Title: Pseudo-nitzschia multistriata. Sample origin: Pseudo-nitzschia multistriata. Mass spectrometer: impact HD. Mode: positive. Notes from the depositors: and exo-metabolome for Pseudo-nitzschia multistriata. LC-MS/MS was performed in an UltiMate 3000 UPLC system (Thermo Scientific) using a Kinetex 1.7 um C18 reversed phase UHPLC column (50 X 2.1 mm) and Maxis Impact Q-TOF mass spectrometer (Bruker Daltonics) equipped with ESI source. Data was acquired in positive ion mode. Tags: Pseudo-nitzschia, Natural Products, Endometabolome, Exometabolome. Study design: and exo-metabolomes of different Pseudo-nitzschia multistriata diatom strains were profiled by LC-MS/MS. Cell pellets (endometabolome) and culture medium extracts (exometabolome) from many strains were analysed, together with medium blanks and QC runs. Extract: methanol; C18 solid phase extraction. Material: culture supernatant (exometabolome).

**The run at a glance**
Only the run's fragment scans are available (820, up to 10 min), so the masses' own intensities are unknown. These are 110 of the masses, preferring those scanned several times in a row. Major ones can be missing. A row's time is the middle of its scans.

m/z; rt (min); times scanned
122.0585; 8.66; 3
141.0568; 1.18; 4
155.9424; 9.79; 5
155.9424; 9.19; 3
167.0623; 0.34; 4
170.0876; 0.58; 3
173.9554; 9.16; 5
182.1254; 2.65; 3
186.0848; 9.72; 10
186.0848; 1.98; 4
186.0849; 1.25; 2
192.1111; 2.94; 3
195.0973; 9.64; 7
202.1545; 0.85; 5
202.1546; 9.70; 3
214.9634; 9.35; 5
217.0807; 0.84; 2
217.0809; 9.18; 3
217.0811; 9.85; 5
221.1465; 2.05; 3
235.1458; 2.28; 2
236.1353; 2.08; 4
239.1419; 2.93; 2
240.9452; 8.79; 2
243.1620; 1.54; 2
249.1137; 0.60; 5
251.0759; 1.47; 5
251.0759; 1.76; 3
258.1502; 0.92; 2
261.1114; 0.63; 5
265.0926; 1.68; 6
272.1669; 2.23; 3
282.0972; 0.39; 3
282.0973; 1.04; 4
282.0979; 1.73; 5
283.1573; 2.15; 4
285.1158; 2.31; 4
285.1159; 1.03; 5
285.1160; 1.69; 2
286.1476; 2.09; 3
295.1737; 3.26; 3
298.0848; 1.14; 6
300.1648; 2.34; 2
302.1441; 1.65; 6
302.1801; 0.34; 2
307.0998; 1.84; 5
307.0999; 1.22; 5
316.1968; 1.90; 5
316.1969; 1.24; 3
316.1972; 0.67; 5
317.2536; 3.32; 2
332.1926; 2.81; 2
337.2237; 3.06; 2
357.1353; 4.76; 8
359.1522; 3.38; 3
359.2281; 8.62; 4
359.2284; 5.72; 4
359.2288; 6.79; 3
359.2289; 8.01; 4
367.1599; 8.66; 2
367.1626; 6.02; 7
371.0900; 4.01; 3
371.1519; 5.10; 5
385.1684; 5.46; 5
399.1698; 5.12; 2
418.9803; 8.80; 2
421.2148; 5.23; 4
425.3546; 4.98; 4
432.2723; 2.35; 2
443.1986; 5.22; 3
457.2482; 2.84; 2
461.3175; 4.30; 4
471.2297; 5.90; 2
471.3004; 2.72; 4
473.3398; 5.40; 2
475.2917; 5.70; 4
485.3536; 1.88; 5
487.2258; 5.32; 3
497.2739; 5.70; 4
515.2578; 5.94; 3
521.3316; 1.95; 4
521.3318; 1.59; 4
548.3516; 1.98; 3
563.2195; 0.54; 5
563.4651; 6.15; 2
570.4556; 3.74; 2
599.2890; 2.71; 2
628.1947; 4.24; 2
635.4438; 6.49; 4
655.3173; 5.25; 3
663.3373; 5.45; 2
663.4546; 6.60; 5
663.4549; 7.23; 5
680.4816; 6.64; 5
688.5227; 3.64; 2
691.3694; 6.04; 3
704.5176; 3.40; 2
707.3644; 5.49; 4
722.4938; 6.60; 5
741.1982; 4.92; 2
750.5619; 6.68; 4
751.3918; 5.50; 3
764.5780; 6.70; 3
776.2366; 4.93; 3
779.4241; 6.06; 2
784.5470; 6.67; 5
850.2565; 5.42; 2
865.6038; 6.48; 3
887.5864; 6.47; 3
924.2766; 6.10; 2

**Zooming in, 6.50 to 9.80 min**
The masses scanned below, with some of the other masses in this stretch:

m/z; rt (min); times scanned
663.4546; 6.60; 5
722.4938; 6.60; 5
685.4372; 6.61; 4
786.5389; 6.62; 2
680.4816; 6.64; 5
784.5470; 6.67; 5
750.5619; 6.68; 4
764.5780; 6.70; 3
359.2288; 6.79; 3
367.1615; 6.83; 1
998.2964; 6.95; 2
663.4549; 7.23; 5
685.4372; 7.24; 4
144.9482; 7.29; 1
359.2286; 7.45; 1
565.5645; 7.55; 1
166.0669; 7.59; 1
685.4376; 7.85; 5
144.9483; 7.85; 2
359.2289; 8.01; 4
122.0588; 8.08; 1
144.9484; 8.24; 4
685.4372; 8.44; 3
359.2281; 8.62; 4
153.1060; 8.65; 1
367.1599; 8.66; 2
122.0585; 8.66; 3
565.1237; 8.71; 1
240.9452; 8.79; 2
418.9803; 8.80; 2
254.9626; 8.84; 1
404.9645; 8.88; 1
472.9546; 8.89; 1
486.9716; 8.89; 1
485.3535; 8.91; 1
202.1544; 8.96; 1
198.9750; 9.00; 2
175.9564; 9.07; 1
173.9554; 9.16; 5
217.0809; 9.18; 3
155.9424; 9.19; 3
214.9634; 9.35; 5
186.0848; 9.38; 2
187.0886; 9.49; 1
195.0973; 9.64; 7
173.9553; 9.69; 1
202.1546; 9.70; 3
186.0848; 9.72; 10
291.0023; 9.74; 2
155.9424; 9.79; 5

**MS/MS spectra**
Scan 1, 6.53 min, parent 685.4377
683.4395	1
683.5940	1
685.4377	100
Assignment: Composition C42H63NaO4P+; not identified further. Another ion of the same compound would help confirm this.

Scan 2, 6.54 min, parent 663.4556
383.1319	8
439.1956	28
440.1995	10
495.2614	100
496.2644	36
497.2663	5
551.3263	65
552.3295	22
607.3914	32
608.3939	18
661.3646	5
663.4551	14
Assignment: Composition C42H64O4P+; not identified further. This scan alone may not settle the call.

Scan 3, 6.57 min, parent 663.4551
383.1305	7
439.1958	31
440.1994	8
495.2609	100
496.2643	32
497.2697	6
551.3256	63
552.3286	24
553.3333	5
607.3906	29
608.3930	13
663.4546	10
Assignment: Composition C42H64O4P+; not identified further. This scan alone may not settle the call. Much of the strong signal is not assigned to this ion.

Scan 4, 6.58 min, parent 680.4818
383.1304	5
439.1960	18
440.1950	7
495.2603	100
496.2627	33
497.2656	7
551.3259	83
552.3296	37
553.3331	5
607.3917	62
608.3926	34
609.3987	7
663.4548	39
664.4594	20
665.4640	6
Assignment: Best ion formula, uncertain: C42H67NO4P+.

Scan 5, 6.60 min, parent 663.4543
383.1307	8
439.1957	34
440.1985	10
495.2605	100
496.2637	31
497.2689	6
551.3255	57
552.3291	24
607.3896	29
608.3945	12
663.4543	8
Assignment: Composition C42H64O4P+; not identified further. This scan alone may not settle the call. Much of the strong signal is not assigned to this ion.

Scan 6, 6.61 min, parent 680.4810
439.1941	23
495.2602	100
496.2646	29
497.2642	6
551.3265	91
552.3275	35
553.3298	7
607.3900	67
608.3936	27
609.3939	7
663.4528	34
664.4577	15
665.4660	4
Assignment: Best ion formula, uncertain: C42H67NO4P+.

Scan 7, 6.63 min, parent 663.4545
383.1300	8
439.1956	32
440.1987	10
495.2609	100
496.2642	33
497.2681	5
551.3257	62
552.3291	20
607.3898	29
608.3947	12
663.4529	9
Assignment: Composition C42H64O4P+; not identified further. This scan alone may not settle the call. Much of the strong signal is not assigned to this ion.

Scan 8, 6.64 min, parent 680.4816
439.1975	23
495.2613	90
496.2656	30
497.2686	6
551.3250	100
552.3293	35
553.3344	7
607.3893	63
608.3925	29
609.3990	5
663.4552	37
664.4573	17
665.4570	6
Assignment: Best ion formula, uncertain: C42H67NO4P+. Another ion of the same compound would help confirm this.

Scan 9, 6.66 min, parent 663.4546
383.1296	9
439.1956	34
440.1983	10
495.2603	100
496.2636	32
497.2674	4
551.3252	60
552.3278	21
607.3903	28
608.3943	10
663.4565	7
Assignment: Composition C42H64O4P+; not identified further. This scan alone may not settle the call. Much of the strong signal is not assigned to this ion.

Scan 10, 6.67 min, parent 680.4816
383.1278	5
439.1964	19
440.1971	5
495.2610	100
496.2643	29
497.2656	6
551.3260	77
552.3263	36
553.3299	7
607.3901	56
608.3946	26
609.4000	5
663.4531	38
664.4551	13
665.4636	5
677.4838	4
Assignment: Best ion formula, uncertain: C42H67NO4P+.

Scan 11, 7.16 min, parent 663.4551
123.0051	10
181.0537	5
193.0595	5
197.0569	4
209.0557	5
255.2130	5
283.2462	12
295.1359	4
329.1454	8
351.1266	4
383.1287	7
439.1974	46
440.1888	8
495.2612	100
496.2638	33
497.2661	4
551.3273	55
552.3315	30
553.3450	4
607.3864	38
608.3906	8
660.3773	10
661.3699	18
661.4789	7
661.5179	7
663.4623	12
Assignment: Composition C42H64O4P+; not identified further. This scan alone may not settle the call.

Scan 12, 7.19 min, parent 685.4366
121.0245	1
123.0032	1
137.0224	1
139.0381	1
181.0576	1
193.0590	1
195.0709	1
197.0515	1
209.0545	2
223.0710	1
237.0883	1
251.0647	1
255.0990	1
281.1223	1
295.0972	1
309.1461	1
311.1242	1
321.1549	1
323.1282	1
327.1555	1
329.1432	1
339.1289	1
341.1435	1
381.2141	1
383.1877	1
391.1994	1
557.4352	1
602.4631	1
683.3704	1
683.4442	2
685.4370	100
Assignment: Composition C42H63NaO4P+; not identified further. Another ion of the same compound would help confirm this.

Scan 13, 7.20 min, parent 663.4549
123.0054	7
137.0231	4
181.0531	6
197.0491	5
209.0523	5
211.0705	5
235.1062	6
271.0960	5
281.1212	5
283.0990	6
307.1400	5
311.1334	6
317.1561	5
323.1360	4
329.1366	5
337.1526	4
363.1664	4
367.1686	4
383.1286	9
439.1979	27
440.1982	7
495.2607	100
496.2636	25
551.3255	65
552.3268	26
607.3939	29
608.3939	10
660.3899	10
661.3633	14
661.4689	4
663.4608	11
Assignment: Composition C42H64O4P+; not identified further. This scan alone may not settle the call. Much of the strong signal is not assigned to this ion.

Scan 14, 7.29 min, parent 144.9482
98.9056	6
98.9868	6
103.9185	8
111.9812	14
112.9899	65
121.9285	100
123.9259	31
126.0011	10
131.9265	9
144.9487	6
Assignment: Likely inorganic or metal-containing ion. Confidence 0.80.

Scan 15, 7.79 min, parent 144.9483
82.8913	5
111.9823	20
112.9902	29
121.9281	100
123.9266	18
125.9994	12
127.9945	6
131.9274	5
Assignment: Likely inorganic or metal-containing ion. Confidence 0.80.

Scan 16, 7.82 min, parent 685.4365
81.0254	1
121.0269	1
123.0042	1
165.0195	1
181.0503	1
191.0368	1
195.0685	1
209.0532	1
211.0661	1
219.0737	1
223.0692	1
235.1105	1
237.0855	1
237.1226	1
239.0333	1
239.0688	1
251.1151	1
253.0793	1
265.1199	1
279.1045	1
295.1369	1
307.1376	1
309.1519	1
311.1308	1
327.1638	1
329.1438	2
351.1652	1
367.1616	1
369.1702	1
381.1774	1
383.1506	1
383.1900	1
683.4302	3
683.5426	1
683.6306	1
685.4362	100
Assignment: Composition C42H63NaO4P+; not identified further. Another ion of the same compound would help confirm this.

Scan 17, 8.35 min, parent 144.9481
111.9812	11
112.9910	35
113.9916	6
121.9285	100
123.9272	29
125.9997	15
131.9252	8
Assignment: Likely inorganic or metal-containing ion. Confidence 0.80.

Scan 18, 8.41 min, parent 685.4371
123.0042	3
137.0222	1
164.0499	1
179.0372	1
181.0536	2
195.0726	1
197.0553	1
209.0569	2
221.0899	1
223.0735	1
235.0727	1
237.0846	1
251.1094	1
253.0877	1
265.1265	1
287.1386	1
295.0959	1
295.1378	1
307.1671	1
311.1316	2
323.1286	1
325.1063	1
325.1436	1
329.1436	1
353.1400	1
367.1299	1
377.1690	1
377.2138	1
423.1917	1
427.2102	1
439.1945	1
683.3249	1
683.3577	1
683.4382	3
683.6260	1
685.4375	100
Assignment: Composition C42H63NaO4P+; not identified further. Another ion of the same compound would help confirm this.

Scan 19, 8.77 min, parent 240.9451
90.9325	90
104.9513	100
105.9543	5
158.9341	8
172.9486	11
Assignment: Likely inorganic or metal-containing ion. Confidence 0.80.

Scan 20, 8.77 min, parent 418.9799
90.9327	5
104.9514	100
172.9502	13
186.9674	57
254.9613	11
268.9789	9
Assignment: Likely inorganic or metal-containing ion. Confidence 0.80.

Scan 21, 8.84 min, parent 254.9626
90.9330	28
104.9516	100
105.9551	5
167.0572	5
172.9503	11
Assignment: Likely inorganic or metal-containing ion. Confidence 0.80.

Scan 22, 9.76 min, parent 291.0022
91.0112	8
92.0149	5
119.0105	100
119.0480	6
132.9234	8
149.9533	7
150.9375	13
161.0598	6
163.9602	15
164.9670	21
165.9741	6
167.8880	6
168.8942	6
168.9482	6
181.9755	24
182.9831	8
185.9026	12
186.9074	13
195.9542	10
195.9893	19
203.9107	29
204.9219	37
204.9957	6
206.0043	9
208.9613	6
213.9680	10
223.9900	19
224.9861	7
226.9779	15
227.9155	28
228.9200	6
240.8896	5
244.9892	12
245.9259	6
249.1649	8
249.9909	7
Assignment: Likely inorganic or metal-containing ion. Confidence 0.80.

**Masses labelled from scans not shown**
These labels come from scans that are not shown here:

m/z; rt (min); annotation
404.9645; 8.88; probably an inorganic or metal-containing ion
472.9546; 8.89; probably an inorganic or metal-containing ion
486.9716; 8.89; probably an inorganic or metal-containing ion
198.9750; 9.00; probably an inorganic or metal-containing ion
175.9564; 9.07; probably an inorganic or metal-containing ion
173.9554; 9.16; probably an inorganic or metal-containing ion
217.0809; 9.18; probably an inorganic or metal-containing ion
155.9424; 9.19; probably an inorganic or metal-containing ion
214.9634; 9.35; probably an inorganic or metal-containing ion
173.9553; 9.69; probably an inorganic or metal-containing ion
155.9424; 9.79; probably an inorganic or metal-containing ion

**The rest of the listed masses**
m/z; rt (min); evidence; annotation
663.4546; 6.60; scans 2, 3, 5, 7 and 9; probably C42H64O4P+
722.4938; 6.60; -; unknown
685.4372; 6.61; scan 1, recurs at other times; probably C42H63NaO4P+ (perhaps background, or a peak's tail)
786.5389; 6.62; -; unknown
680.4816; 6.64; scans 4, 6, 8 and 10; tentatively C42H67NO4P+
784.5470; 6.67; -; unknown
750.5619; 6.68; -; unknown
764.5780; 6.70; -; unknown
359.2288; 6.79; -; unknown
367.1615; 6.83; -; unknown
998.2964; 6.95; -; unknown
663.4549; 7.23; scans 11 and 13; probably C42H64O4P+
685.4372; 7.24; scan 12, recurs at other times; probably C42H63NaO4P+ (perhaps background, or a peak's tail)
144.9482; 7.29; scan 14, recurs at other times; probably an inorganic or metal-containing ion (perhaps background, or a peak's tail)
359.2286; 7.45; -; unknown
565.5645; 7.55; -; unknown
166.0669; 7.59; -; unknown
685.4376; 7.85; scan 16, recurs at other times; probably C42H63NaO4P+ (perhaps background, or a peak's tail)
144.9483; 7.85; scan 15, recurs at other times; probably an inorganic or metal-containing ion (perhaps background, or a peak's tail)
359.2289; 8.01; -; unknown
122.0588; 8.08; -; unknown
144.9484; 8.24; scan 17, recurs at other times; probably an inorganic or metal-containing ion (perhaps background, or a peak's tail)
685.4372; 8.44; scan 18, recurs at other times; probably C42H63NaO4P+ (perhaps background, or a peak's tail)
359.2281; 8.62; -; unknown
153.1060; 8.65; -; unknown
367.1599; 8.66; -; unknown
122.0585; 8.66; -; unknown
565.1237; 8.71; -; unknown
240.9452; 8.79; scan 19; probably an inorganic or metal-containing ion
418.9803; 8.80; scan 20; probably an inorganic or metal-containing ion
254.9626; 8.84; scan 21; probably an inorganic or metal-containing ion
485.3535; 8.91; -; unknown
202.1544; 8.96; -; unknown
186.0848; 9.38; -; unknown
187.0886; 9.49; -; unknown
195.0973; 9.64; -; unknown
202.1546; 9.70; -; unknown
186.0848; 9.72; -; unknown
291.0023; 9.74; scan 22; probably an inorganic or metal-containing ion